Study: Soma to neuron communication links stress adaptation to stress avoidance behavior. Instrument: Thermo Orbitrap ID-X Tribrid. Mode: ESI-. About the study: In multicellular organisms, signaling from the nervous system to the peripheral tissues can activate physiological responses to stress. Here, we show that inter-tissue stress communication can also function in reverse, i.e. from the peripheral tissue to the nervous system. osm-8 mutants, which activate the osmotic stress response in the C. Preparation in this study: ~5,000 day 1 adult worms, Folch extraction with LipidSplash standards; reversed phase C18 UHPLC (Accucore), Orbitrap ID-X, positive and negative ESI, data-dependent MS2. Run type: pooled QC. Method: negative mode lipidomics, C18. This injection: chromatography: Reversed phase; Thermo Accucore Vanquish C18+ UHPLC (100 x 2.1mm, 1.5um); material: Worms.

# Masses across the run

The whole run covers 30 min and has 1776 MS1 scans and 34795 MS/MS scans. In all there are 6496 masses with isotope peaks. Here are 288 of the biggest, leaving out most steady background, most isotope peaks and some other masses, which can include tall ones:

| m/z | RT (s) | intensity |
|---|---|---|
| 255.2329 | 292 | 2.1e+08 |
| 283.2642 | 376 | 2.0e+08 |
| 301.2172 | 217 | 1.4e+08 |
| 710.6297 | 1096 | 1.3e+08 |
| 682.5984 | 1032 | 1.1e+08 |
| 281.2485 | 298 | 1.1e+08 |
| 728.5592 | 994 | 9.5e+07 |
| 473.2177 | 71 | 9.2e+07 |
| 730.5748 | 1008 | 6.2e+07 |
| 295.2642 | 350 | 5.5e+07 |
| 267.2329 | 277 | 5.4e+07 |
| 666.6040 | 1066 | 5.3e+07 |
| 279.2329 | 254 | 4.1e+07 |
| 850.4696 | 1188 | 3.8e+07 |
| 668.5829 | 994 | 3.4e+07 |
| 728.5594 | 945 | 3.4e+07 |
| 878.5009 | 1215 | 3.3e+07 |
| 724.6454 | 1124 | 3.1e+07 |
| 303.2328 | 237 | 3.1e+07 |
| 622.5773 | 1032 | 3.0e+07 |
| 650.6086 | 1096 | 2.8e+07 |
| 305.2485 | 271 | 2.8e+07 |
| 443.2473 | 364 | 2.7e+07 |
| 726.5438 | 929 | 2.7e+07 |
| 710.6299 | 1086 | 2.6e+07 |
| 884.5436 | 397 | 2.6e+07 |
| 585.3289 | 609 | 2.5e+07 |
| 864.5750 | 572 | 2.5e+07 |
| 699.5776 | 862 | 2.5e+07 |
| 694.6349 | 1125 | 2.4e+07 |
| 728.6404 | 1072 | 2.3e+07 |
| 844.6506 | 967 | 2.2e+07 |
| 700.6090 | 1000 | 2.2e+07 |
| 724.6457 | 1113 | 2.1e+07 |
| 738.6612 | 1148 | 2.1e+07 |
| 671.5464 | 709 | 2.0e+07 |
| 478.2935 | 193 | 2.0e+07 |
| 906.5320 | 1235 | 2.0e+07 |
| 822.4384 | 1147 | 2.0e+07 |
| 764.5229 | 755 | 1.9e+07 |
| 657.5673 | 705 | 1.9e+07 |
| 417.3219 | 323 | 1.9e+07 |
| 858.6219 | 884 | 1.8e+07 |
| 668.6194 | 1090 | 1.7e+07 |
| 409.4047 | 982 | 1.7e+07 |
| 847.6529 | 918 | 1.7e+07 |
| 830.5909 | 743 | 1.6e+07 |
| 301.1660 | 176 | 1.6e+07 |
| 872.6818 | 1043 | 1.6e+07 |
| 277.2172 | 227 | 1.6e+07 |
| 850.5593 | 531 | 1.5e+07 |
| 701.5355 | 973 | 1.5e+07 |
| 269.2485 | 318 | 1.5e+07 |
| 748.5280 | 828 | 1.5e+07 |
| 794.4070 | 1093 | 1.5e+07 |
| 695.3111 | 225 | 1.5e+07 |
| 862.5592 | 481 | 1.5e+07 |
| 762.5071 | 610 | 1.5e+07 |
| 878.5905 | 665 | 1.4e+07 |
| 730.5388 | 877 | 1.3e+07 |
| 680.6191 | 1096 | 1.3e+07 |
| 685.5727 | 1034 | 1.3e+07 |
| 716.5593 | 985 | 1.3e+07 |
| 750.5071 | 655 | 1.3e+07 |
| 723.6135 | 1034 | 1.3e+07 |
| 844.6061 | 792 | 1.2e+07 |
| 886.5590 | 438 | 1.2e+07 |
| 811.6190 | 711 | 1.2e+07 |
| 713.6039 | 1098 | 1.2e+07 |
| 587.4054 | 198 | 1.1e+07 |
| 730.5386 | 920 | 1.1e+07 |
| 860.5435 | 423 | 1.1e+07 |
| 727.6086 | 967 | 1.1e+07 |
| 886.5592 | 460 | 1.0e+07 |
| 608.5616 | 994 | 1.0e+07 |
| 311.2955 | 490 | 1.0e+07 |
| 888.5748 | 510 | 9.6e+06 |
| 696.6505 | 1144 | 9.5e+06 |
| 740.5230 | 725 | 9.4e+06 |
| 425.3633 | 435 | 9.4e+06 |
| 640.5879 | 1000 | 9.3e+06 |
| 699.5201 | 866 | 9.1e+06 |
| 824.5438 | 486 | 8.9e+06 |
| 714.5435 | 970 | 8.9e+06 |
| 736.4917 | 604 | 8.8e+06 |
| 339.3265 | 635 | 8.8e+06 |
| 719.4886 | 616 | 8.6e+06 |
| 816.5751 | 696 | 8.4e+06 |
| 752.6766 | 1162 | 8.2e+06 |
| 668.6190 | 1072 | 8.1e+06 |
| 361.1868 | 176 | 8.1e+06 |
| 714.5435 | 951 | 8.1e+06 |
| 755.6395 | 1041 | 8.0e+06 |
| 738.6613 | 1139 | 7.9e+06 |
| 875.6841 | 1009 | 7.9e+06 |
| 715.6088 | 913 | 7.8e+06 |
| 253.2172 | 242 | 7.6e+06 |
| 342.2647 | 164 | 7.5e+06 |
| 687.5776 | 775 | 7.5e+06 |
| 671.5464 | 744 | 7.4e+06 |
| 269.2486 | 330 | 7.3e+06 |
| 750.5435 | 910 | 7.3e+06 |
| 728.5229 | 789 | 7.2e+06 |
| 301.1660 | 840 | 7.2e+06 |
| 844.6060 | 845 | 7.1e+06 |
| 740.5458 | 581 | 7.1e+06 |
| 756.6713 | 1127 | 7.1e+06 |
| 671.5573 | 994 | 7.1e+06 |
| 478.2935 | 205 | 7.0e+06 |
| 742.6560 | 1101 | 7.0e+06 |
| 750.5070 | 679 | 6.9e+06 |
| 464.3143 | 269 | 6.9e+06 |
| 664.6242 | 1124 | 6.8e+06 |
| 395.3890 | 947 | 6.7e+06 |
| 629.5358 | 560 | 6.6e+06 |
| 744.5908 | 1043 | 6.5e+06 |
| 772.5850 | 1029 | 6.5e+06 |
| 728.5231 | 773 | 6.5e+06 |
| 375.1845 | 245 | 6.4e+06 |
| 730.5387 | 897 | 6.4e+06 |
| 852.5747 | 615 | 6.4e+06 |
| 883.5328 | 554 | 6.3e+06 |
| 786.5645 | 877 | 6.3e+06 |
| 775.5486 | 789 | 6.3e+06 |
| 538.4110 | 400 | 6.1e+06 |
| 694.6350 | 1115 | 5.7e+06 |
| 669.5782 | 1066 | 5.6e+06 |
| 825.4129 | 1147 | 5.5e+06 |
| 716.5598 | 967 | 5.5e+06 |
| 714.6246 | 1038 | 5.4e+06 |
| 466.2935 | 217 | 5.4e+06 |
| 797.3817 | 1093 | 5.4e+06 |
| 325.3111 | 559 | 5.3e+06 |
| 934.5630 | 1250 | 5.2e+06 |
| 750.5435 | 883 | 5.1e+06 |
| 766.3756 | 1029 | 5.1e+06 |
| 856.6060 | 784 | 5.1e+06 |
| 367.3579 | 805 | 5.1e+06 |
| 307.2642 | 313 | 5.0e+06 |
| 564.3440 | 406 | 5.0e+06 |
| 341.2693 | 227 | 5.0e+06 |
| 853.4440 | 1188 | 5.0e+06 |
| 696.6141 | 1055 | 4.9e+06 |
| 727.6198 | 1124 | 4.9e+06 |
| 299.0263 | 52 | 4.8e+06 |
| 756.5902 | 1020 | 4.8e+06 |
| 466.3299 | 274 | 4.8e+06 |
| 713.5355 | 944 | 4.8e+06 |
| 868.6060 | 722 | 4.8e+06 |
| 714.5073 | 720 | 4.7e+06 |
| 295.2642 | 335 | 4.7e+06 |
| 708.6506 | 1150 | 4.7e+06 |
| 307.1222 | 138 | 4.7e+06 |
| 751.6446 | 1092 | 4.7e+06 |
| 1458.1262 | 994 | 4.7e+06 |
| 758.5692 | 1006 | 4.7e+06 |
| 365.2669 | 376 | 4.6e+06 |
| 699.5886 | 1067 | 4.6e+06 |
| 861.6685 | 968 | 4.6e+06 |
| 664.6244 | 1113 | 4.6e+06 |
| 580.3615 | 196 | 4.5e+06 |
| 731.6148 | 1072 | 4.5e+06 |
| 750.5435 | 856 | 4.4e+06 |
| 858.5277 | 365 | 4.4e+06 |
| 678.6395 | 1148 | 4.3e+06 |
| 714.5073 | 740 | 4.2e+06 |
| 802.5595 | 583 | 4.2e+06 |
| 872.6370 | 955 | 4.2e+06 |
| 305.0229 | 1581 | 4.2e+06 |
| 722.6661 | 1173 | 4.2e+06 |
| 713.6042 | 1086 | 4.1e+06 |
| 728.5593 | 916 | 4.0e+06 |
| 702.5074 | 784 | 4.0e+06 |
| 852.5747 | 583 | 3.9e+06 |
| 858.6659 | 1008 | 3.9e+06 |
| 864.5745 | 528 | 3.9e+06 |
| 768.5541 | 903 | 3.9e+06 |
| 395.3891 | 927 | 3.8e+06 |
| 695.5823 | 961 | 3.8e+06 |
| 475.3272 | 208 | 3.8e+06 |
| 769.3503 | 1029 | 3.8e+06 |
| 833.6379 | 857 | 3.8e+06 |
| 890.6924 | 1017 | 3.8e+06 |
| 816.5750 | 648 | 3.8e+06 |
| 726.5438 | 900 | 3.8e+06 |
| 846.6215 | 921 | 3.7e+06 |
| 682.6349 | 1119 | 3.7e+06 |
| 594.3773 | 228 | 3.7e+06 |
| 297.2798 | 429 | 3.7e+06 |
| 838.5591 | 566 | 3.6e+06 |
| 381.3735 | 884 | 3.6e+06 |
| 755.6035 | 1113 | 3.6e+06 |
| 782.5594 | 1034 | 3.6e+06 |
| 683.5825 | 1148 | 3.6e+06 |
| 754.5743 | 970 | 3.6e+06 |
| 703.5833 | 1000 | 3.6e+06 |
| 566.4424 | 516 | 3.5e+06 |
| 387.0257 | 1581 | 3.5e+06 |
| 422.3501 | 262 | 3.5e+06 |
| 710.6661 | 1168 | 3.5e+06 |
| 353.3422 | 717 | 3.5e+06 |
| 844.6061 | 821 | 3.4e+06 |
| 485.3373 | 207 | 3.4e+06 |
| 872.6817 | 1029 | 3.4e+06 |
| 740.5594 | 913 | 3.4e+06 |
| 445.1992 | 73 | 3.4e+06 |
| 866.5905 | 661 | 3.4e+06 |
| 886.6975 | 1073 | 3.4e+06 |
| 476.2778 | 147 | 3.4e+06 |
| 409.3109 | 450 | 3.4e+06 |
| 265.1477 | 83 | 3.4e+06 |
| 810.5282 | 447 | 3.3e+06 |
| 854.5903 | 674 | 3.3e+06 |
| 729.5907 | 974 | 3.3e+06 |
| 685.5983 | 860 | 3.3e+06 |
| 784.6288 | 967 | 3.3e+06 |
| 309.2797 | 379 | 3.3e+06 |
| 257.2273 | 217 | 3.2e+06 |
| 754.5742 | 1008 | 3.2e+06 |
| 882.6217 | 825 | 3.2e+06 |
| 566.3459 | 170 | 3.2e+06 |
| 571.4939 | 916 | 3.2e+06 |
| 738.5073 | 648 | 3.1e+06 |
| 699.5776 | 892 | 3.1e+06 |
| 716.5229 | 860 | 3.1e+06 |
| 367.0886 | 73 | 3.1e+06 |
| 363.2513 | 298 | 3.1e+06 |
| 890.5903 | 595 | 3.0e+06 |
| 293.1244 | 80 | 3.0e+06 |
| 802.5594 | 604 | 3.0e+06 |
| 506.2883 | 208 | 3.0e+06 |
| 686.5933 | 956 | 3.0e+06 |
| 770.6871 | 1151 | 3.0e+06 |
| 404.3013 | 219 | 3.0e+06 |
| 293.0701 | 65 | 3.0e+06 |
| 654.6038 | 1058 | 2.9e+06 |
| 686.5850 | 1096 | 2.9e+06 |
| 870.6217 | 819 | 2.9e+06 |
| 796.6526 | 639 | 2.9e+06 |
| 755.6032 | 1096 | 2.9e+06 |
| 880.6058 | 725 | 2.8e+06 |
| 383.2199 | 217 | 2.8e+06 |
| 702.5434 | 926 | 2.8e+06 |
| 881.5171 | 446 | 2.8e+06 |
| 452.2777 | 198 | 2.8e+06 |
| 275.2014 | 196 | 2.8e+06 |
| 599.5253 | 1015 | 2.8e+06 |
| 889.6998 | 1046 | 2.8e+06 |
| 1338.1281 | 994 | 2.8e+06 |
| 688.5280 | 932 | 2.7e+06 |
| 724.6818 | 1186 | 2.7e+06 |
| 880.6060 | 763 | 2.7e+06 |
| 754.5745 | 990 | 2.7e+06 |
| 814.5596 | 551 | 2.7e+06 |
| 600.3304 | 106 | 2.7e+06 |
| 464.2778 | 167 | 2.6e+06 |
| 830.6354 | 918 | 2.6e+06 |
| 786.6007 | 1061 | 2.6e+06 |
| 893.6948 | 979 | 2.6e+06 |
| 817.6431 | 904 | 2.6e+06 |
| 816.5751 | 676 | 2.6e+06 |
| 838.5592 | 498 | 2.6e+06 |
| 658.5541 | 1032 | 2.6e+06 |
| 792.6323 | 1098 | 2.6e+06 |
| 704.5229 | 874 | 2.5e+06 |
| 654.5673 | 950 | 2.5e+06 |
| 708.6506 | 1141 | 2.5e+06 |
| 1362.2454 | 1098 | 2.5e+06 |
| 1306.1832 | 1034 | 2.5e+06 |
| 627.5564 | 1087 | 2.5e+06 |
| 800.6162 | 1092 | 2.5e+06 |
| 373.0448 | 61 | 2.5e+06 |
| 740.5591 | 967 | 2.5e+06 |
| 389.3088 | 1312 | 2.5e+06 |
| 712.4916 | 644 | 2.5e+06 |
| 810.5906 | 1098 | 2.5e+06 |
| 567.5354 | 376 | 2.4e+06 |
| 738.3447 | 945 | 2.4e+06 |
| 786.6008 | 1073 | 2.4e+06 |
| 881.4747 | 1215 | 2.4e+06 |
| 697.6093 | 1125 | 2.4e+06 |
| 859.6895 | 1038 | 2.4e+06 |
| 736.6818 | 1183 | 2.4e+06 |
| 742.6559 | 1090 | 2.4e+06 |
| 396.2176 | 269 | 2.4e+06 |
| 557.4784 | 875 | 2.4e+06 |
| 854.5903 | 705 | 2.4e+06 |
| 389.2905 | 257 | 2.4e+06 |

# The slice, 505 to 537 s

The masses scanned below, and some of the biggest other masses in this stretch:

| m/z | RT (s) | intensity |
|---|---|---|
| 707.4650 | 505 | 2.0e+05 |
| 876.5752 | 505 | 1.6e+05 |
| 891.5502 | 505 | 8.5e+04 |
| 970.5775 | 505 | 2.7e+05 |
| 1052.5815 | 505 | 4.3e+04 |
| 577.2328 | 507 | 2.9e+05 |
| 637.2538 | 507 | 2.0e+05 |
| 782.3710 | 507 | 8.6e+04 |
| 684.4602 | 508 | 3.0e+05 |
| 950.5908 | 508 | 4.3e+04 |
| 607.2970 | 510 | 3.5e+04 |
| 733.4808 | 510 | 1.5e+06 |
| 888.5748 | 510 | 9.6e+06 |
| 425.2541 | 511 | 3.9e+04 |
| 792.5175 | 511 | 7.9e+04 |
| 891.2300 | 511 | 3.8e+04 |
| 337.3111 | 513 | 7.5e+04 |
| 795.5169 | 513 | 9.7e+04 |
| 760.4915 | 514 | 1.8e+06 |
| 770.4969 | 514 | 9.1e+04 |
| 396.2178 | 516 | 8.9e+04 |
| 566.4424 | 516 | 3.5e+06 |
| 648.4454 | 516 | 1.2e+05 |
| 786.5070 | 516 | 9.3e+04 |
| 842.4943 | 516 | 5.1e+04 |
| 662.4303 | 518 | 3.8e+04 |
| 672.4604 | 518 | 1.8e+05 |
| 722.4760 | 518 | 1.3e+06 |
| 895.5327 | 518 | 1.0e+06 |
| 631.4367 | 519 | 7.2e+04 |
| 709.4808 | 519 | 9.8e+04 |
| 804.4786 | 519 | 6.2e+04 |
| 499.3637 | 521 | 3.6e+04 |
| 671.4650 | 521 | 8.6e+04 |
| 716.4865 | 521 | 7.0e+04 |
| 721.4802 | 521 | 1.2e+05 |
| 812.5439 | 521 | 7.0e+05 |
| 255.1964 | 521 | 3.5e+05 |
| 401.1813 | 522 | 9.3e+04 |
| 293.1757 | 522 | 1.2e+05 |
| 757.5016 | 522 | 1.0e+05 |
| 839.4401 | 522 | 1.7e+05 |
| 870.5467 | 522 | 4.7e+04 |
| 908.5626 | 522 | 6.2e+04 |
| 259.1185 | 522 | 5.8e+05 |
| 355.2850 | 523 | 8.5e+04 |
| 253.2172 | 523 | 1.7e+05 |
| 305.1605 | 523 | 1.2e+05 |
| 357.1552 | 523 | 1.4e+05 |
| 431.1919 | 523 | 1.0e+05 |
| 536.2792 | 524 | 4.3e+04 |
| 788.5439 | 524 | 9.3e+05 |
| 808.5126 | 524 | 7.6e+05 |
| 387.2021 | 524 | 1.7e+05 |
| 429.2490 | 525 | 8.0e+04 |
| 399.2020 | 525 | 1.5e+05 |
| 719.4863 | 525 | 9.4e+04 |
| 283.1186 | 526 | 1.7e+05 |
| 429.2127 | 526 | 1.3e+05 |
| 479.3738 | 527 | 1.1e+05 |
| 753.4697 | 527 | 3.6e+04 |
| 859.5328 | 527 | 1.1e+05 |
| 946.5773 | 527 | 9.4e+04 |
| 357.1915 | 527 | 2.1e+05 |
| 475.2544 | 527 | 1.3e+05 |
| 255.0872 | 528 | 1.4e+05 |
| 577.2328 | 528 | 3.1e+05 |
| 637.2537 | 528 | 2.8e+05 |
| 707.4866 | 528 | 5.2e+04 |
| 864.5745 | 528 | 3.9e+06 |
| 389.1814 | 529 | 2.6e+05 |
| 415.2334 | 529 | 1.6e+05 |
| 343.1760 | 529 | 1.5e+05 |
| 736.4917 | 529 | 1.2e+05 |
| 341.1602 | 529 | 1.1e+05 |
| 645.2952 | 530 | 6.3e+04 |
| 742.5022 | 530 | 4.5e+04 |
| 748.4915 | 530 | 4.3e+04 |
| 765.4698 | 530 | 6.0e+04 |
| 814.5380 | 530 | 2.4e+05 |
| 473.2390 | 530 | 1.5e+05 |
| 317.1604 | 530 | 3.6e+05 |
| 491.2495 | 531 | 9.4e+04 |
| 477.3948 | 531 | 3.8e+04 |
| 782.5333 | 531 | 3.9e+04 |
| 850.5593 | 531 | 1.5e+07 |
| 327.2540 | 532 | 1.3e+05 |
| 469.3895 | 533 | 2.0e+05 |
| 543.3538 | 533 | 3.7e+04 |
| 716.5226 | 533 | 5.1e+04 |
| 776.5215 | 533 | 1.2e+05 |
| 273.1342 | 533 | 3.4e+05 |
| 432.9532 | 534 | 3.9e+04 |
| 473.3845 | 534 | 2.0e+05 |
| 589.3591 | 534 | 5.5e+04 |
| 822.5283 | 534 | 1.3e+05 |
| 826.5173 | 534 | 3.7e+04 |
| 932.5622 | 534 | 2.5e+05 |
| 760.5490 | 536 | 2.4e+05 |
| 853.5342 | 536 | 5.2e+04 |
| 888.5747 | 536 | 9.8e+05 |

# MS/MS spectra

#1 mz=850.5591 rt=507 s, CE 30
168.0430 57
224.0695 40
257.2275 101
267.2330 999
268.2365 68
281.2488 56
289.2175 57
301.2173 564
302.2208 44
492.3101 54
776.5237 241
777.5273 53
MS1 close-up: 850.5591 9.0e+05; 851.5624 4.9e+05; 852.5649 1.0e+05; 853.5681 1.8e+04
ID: Fragment formulas: 301.2173 C20H29O2-, 267.2330 C17H31O2-. Level 3: PC 17:1_20:5 | C45H78NO8P | [M+CH3COO]-.

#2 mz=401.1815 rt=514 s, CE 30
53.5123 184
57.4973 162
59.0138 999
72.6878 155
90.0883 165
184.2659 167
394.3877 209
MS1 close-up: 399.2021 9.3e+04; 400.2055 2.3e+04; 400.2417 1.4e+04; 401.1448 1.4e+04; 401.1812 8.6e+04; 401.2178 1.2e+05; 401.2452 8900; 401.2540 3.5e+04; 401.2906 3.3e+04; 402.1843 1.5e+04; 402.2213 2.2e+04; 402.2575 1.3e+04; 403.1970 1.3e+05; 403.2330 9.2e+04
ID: Tentative composition C19H29O9-. Some main peaks are unassigned, so the spectrum may be mixed. The spectrum may be mixed.

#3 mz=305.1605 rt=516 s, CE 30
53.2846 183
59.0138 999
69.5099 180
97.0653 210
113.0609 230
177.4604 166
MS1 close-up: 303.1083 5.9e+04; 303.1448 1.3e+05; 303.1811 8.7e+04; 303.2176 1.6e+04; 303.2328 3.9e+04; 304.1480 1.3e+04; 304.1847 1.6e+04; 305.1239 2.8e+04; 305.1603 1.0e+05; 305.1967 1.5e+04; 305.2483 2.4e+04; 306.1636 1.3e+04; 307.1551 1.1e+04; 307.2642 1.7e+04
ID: Peaks explained: 113.0609 C6H9O2-, 59.0138 C2H3O2-. The ion is C14H25O7-. Estimated probability 0.97.

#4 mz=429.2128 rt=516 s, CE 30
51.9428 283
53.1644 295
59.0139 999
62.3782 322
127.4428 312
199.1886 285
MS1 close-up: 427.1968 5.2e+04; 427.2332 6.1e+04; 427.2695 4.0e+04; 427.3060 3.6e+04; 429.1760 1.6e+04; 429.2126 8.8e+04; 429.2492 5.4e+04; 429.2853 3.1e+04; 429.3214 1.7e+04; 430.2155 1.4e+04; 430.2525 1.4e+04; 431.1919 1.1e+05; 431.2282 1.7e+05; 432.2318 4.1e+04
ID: Tentative composition C21H33O9-. This scan alone may not settle the call. Some main peaks are unassigned, so the spectrum may be mixed. The spectrum may be mixed.

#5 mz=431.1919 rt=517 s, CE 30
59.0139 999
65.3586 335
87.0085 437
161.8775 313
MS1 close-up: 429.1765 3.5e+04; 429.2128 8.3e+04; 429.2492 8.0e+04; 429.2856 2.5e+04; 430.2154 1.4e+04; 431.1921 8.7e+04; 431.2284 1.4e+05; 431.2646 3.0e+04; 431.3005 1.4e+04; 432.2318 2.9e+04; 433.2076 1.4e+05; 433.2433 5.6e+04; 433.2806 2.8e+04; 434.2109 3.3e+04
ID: Fragment formulas: 87.0085 C3H3O3-, 59.0139 C2H3O2-. The ion is C20H31O10-. Estimated probability 0.90. The spectrum may be mixed.

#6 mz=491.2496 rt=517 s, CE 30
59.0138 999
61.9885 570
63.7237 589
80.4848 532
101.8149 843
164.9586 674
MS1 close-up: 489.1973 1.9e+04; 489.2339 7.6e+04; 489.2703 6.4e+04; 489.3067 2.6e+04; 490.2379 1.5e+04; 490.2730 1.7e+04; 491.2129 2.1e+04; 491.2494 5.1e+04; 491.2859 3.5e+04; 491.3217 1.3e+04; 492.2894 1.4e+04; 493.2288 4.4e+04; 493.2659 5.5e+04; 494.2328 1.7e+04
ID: Tentative composition C23H39O11-. This scan alone may not settle the call. Some main peaks are unassigned, so the spectrum may be mixed. The spectrum may be mixed.

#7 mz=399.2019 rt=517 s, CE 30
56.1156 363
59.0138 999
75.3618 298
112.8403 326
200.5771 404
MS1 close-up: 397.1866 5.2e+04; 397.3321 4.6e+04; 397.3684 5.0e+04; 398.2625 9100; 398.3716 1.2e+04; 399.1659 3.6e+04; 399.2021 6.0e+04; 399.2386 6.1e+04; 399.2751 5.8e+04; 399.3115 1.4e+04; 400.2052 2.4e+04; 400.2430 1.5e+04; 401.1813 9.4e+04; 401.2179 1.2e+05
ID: The ion is C20H31O8-. This scan alone may not settle the call. Some main peaks are unassigned, so the spectrum may be mixed. The spectrum may be mixed.

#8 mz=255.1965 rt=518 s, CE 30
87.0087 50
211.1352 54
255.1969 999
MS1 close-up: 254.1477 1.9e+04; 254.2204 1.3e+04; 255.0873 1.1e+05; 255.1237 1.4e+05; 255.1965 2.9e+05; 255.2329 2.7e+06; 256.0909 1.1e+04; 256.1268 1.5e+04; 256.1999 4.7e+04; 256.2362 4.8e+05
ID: Tentative composition C15H27O3-. This scan alone may not settle the call. The spectrum may be mixed.

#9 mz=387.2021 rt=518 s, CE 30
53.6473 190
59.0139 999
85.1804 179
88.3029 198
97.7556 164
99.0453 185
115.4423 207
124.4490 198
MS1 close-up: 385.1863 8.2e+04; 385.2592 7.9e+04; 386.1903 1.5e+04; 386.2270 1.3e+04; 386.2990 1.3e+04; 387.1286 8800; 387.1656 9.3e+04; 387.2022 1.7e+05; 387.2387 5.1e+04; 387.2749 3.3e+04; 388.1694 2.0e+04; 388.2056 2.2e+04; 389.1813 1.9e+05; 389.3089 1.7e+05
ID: Fragment formulas: 99.0453 C5H7O2-, 59.0139 C2H3O2-. The ion is C19H31O8-. Estimated probability 0.97. The spectrum may be mixed.

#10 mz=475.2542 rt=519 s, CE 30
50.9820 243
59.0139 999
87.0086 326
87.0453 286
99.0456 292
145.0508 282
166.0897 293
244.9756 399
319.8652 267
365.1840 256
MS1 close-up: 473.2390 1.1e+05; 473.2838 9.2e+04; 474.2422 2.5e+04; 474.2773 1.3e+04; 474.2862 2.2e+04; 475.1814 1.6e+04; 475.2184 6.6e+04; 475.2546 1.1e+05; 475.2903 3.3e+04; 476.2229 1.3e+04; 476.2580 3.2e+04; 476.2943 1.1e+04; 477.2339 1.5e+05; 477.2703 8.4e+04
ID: The ion is C23H39O10-. This scan alone may not settle the call. Estimated probability 0.92. The spectrum may be mixed.

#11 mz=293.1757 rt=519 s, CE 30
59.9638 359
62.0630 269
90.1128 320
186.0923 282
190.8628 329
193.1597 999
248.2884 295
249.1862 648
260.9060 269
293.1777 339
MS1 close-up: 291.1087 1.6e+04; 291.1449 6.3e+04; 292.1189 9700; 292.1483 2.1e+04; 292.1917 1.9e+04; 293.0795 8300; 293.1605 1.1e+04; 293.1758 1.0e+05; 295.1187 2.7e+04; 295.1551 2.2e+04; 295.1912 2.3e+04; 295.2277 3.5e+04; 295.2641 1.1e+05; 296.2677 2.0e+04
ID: Peaks explained: 249.1862 C16H25O2-, 193.1597 C13H21O-. Tentative composition C17H25O4-. Some main peaks are unassigned, so the spectrum may be mixed.

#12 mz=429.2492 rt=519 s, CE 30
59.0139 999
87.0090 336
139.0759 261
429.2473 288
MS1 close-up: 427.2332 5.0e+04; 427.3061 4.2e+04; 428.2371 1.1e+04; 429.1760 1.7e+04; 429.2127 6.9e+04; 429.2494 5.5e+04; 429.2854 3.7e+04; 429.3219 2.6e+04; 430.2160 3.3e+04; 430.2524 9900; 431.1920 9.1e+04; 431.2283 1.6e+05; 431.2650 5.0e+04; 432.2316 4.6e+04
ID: Fragment formulas: 87.0090 C3H3O3-, 59.0139 C2H3O2-. Tentative composition C22H37O8-. Estimated probability 0.62. The spectrum may be mixed.

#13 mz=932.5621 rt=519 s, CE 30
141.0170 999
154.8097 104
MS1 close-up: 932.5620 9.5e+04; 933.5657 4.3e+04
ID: Tentative composition C49H84NNaO12P-. Another ion of the same compound would help confirm this. Estimated probability 0.63.

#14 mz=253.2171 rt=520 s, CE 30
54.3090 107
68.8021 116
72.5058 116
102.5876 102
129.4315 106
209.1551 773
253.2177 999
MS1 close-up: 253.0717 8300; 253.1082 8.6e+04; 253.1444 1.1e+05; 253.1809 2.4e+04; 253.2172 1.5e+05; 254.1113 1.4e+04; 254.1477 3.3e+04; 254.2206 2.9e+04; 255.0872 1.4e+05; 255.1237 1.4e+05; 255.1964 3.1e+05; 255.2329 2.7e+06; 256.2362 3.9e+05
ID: The ion is C16H29O2-. This scan alone may not settle the call. Estimated probability 0.98. The spectrum may be mixed.

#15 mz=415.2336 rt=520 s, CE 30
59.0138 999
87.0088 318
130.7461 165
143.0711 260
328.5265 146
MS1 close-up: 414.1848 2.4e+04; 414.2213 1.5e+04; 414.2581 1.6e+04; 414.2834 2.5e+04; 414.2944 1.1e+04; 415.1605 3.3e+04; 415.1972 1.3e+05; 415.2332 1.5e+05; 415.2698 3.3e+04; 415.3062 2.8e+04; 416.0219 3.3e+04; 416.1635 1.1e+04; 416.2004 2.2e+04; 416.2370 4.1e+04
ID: Fragment formulas: 143.0711 C7H11O3-, 87.0088 C3H3O3-, 59.0138 C2H3O2-. The ion is C21H35O8-. Estimated probability 0.98. The spectrum may be mixed.

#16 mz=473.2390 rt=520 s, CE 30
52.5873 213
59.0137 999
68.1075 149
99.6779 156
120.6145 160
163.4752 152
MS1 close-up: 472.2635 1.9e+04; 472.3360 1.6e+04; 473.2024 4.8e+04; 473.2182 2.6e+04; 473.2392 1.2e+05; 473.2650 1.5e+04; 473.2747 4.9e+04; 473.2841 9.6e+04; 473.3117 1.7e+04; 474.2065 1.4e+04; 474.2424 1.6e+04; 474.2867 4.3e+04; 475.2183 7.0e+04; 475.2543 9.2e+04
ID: Tentative composition C23H37O10-. Another ion of the same compound would help confirm this. Estimated probability 0.82. The spectrum may be mixed.

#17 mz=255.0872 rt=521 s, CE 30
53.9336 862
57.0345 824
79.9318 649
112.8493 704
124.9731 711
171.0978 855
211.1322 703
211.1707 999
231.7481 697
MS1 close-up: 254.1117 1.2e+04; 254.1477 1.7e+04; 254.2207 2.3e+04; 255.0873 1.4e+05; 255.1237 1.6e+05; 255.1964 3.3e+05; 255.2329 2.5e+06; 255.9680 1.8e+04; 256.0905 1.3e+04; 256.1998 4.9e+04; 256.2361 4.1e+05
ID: Tentative composition C12H15O6-. This scan alone may not settle the call. The spectrum may be mixed.

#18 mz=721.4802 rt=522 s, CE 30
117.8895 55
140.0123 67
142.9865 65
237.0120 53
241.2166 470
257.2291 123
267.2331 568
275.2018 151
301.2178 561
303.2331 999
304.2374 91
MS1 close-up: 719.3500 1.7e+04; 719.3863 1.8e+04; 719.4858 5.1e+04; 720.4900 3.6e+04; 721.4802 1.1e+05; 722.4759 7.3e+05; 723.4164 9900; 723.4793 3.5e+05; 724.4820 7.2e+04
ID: Assigned ions: 303.2331 C20H31O2-, 301.2178 C20H29O2-, 267.2331 C17H31O2-. Ion C41H70O8P-, likely [M-H]- of C41H71O8P; structure open. Estimated probability 0.96. Likely class: Glycerophospholipids.
Ranked candidates for C41H71O8P [M-H]-:
  CCC=CCC=CCC=CCC=CCCCCCCC(=O)OC(COC(=O)CCCCCCCC=CCCCCCCC)COP(=O)(O)OC (0.46)
  CCC=CCC=CCC=CCC=CCCCCC(=O)OC(COC(=O)CCCCCCCC=CCCCCCCCC)COP(=O)(O)OCC (0.03)
  other (0.51)

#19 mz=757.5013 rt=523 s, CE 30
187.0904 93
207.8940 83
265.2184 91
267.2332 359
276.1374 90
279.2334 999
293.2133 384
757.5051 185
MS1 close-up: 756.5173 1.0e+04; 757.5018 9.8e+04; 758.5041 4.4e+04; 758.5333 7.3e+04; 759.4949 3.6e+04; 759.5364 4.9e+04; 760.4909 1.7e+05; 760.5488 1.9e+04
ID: Peaks explained: 279.2334 C18H31O2-, 267.2332 C17H31O2-. The ion is C41H74O10P-. Estimated probability 1.00. Likely class: Glycerophospholipids.

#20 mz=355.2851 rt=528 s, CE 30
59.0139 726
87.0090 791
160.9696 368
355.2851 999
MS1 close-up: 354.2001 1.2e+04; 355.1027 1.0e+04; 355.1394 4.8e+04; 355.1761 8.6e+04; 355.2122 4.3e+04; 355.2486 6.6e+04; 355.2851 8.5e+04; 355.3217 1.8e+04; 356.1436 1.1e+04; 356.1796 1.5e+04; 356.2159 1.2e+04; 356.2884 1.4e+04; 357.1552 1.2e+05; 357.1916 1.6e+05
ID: Fragment formulas: 87.0090 C3H3O3-, 59.0139 C2H3O2-. The ion is C21H39O4-. Estimated probability 0.97.

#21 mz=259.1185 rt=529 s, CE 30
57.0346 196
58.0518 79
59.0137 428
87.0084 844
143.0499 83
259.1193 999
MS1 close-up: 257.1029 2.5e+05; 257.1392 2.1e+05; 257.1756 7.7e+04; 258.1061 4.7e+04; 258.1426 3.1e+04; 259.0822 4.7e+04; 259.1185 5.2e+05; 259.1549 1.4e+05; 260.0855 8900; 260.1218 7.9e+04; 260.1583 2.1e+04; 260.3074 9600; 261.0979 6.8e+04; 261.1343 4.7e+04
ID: Assigned product ions: 143.0499 C10H7O-, 87.0084 C3H3O3-, 59.0137 C2H3O2-, 57.0346 C3H5O-. The ion is C12H19O6-. Estimated probability 0.99.

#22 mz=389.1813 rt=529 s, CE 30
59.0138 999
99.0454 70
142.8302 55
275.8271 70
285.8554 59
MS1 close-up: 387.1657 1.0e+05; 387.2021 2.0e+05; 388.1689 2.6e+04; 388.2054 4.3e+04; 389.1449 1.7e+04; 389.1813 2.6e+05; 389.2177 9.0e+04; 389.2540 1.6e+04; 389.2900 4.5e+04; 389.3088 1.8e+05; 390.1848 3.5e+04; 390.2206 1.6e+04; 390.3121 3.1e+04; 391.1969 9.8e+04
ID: Fragment formulas: 99.0454 C5H7O2-, 59.0138 C2H3O2-. The ion is C18H29O9-. Estimated probability 0.93.

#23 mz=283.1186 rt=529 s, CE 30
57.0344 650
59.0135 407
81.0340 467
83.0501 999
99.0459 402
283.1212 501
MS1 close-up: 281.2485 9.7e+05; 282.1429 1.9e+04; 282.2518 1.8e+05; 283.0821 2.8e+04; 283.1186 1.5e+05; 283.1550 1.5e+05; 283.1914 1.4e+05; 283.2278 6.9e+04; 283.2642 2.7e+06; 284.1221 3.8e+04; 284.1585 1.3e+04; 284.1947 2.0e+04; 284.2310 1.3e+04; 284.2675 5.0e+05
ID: Peaks explained: 83.0501 C5H7O-, 81.0340 C5H5O-, 59.0135 C2H3O2-, 57.0344 C3H5O-. The ion is C14H19O6-. Estimated probability 0.99.
Ranked candidates for C14H20O6 [M-H]-:
  Clonostachydiol, CC1CCC(O)C=CC(=O)OC(C)C(O)C=CC(=O)O1 (0.18)
  10-epi-colletodiol, CC1CC=CC(=O)OC(C)CC(O)C(O)C=CC(=O)O1 (0.04)
  other (0.78)

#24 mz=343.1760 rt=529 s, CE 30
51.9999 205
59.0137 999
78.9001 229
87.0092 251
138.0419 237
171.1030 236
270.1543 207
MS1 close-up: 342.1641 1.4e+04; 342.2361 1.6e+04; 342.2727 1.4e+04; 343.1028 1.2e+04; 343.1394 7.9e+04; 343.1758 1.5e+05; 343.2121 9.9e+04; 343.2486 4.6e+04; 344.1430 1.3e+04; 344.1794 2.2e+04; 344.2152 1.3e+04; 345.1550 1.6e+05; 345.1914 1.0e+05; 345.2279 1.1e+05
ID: Fragment formulas: 171.1030 C9H15O3-, 87.0092 C3H3O3-, 59.0137 C2H3O2-. The ion is C17H27O7-. Estimated probability 0.99.

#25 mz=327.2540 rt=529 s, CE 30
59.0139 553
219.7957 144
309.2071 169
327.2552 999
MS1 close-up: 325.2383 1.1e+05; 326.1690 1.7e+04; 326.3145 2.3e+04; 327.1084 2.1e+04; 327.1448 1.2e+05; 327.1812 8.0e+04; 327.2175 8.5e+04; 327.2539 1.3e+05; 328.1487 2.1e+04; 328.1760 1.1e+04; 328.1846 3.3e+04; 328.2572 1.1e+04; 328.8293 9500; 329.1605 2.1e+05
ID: The ion is C19H35O4-. Estimated probability 0.92.

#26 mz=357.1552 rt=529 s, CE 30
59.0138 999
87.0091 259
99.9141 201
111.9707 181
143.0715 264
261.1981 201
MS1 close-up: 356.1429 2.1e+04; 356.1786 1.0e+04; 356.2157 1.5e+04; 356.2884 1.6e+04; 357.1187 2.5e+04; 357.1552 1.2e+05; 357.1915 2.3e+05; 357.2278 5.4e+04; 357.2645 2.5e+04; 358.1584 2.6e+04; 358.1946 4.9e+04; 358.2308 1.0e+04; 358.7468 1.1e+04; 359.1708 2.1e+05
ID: The ion is C17H25O8-. Estimated probability 0.96.

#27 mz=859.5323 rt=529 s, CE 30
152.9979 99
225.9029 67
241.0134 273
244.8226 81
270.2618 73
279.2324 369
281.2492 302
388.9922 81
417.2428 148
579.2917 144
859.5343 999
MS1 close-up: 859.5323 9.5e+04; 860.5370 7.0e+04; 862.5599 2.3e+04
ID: Peaks explained: 417.2428 C28H33O3-, 281.2492 C18H33O2-, 279.2324 C18H31O2-. Ion C45H80O13P-, likely [M-H]- of C45H81O13P; structure open. Estimated probability 0.96. Likely class: Glycerophospholipids.

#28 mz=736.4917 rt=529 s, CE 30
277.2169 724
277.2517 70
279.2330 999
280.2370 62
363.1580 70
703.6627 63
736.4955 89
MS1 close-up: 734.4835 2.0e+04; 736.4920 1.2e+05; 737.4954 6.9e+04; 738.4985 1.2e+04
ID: Fragment formulas: 363.1580 C16H28O7P-, 279.2330 C18H31O2-, 277.2169 C18H29O2-. Ion C41H71NO8P-, likely [M-H]- of C41H72NO8P; structure open. Estimated probability 0.94.

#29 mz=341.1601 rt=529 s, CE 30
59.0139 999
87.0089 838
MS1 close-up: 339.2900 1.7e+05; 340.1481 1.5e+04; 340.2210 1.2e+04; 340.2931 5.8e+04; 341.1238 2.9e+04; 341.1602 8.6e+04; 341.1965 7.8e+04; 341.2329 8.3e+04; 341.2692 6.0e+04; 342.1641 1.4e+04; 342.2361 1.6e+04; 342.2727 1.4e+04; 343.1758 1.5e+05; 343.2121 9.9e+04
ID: Peaks explained: 87.0089 C3H3O3-, 59.0139 C2H3O2-. The ion is C17H25O7-. Estimated probability 0.99.

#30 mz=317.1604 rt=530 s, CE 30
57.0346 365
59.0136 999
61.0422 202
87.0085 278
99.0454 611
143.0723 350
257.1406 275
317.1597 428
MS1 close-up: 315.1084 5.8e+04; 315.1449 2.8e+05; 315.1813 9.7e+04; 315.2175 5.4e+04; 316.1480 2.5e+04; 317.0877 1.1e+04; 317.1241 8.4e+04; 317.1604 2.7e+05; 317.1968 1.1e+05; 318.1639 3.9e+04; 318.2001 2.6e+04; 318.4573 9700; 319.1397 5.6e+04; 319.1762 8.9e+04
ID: The ion is C15H25O7-. Estimated probability 0.92.

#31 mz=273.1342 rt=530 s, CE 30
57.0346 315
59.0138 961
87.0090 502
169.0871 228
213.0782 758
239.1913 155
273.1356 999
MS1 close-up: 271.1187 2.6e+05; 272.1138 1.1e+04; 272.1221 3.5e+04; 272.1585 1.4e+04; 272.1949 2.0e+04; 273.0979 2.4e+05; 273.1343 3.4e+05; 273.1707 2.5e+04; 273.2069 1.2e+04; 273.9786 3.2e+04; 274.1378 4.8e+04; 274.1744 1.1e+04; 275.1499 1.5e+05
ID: Assigned product ions: 169.0871 C9H13O3-, 87.0090 C3H3O3-, 59.0138 C2H3O2-, 57.0346 C3H5O-. The ion is C13H21O6-. Estimated probability 1.00.

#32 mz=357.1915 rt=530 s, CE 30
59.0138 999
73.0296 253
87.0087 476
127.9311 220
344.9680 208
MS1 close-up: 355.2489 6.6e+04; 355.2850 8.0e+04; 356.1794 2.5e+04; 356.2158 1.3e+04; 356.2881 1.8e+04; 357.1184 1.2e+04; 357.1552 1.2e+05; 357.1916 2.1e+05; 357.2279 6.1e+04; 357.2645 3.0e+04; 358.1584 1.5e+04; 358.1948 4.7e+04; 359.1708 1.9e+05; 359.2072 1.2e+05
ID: The ion is C18H29O7-. Estimated probability 0.97.

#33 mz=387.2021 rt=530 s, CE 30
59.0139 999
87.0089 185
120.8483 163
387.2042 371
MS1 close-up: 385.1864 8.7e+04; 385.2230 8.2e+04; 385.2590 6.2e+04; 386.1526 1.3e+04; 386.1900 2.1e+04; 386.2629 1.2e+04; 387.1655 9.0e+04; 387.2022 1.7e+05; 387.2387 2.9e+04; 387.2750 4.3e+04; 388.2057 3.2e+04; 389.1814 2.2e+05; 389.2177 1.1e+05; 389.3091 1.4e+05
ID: Fragment formulas: 87.0089 C3H3O3-, 59.0139 C2H3O2-. The ion is C19H31O8-. Estimated probability 0.93.

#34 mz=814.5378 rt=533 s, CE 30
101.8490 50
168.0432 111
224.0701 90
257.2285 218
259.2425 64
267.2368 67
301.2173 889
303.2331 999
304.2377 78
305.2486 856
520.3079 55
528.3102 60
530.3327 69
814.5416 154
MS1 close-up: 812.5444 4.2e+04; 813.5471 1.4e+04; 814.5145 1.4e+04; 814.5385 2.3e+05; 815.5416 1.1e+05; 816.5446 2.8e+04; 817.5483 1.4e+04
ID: Fragments: 305.2486 C20H33O2-, 303.2331 C20H31O2-, 301.2173 C20H29O2-, 257.2285 C19H29-. Ion C47H77NO8P-, likely [M-H]- of C47H78NO8P; structure open. Estimated probability 1.00. Likely class: Glycerophospholipids.
Ranked candidates for C47H78NO8P [M-H]-:
  CCC=CCC=CCC=CCC=CCC=CCCCC(=O)OC(COC(=O)CCCCCCC=CCC=CCC=CCCCCC)COP(=O)(O)OCCN(C)C (0.44)
  other (0.56)

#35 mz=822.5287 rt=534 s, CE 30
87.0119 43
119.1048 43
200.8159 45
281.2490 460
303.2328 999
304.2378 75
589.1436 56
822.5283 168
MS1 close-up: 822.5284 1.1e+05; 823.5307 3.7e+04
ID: The ion is C45H77NO10P-. Estimated probability 0.98. Likely class: Glycerophospholipids.

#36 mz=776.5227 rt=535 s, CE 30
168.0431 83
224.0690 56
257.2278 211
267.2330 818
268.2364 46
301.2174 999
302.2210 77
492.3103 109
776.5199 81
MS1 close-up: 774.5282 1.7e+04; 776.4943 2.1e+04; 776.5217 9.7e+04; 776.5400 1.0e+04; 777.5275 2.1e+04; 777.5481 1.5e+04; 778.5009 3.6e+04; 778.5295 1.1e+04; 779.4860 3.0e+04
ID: Fragment formulas: 492.3103 C24H47NO7P-, 301.2174 C20H29O2-, 267.2330 C17H31O2-, 257.2278 C19H29-. Ion C44H75NO8P-, likely [M-H]- of C44H76NO8P; structure open. Estimated probability 0.99. Likely class: Glycerophospholipids.
Ranked candidates for C44H76NO8P [M-H]-:
  CCC=CCC=CCC=CCC=CCC=CCCCC(=O)OC(COC(=O)CCCCCCCC=CCCCCCCC)COP(=O)(O)OCCN(C)C (in silico) (0.13)
  CCC=CCC=CCC=CCC=CCC=CCCCC(=O)OCC(COP(=O)(O)OCCN(C)C)OC(=O)CCCCCCCC=CCCCCCCC (in silico) (0.03)
  other (0.84)

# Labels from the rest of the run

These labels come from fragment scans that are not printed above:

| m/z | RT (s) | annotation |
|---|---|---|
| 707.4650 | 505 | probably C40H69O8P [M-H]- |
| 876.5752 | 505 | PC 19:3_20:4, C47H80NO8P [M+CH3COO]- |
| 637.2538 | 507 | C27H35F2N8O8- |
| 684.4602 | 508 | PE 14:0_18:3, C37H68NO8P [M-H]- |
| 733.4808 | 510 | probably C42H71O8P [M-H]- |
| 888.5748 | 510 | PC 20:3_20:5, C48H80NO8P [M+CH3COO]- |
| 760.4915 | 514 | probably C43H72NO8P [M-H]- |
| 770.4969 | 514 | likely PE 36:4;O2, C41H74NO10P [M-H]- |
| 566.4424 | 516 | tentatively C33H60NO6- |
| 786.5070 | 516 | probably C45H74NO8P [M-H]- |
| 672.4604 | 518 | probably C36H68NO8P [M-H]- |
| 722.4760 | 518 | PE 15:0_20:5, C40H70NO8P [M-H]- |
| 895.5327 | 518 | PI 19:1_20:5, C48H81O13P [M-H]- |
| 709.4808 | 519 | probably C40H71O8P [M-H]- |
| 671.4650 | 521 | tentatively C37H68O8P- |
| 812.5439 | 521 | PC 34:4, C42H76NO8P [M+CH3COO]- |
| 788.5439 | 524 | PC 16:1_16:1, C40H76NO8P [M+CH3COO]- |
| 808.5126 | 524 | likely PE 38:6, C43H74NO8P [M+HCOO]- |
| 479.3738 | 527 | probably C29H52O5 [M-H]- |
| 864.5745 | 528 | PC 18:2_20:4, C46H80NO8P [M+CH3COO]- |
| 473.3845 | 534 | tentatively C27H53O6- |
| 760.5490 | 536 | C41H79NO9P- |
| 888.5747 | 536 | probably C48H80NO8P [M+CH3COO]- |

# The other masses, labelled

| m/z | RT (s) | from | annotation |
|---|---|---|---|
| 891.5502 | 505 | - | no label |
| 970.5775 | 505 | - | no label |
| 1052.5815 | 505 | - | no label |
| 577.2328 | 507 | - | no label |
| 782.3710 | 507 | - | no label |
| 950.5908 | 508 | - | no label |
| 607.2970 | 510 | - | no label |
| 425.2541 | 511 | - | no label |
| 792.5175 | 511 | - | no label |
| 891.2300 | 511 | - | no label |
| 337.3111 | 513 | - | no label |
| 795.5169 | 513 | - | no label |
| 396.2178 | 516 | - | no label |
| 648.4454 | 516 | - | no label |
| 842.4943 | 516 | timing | probably [M-H+CH3COONa]- of the molecule that gives 760.4915 (C43H72NO8P) |
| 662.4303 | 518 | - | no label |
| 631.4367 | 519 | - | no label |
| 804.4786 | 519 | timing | probably [M-H+CH3COONa]- of the molecule that gives 722.4760 (PE 15:0_20:5) |
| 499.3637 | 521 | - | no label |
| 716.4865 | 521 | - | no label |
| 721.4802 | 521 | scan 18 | probably C41H71O8P [M-H]- |
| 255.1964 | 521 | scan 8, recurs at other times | tentatively C15H27O3- (the spectrum may be mixed) (perhaps background, or a peak's tail) |
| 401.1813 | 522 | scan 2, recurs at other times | tentatively C19H29O9- (the spectrum may be mixed) (perhaps background, or a peak's tail) |
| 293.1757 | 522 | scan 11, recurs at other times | tentatively C17H25O4- (the spectrum may be mixed) (perhaps background, or a peak's tail) |
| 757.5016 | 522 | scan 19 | C41H74O10P- |
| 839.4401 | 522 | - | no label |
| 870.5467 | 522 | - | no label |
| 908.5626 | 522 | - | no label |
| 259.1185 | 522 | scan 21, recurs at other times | C12H19O6- (perhaps background, or a peak's tail) |
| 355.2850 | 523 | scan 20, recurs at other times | C21H39O4- (perhaps background, or a peak's tail) |
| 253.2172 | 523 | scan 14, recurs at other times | probably C16H29O2- (the spectrum may be mixed) (perhaps background, or a peak's tail) |
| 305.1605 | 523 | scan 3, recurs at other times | C14H25O7- (perhaps background, or a peak's tail) |
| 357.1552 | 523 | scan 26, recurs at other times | C17H25O8- (perhaps background, or a peak's tail) |
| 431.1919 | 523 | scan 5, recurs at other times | C20H31O10- (the spectrum may be mixed) (perhaps background, or a peak's tail) |
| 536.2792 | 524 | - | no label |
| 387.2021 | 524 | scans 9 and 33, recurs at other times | C19H31O8- (the spectrum may be mixed) (perhaps background, or a peak's tail) |
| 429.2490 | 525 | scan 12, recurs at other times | tentatively C22H37O8- (the spectrum may be mixed) (perhaps background, or a peak's tail) |
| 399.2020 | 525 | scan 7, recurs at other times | probably C20H31O8- (the spectrum may be mixed) (perhaps background, or a peak's tail) |
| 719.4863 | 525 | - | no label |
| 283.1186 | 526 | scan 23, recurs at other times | C14H19O6- (perhaps background, or a peak's tail) |
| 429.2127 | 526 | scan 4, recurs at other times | tentatively C21H33O9- (the spectrum may be mixed) (perhaps background, or a peak's tail) |
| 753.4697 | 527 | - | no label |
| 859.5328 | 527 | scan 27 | probably C45H81O13P [M-H]- |
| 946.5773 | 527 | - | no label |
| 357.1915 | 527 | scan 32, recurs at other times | C18H29O7- (perhaps background, or a peak's tail) |
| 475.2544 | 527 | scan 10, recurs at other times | probably C23H39O10- (the spectrum may be mixed) (perhaps background, or a peak's tail) |
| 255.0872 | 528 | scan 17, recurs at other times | tentatively C12H15O6- (the spectrum may be mixed) (perhaps background, or a peak's tail) |
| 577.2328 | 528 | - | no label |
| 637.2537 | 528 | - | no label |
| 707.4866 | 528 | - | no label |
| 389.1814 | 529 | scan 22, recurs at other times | C18H29O9- (perhaps background, or a peak's tail) |
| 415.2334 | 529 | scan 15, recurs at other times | C21H35O8- (the spectrum may be mixed) (perhaps background, or a peak's tail) |
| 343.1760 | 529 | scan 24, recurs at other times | C17H27O7- (perhaps background, or a peak's tail) |
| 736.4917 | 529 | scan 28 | probably C41H72NO8P [M-H]- |
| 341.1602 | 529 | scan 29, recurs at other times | C17H25O7- (perhaps background, or a peak's tail) |
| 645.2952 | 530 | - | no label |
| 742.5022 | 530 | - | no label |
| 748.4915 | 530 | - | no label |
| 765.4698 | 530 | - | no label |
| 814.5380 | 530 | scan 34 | probably C47H78NO8P [M-H]- |
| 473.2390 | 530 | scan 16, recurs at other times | tentatively C23H37O10- (the spectrum may be mixed) (perhaps background, or a peak's tail) |
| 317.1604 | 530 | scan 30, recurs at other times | C15H25O7- (perhaps background, or a peak's tail) |
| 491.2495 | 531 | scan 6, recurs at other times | tentatively C23H39O11- (the spectrum may be mixed) (perhaps background, or a peak's tail) |
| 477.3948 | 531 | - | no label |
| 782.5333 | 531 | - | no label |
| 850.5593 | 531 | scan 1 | PC 17:1_20:5, C45H78NO8P [M+CH3COO]- |
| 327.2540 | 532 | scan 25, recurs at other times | C19H35O4- (perhaps background, or a peak's tail) |
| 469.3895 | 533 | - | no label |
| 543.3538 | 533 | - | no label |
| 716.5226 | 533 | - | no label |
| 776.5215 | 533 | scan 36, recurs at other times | probably C44H76NO8P [M-H]- (perhaps background, or a peak's tail) |
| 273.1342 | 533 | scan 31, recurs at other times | C13H21O6- (perhaps background, or a peak's tail) |
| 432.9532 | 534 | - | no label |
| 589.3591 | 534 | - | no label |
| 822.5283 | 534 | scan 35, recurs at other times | C45H77NO10P- (perhaps background, or a peak's tail) |
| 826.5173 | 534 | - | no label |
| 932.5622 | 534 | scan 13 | tentatively C49H84NNaO12P- |
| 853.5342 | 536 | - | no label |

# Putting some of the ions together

- At 514 s, 2 masses probably come from one molecule, C43H72NO8P: 760.4915 [M-H]- and 842.4943 [M-H+CH3COONa]-.
- At 518 s, 2 masses probably come from one molecule, PE 15:0_20:5 (C40H70NO8P): 722.4760 [M-H]- and 804.4786 [M-H+CH3COONa]-.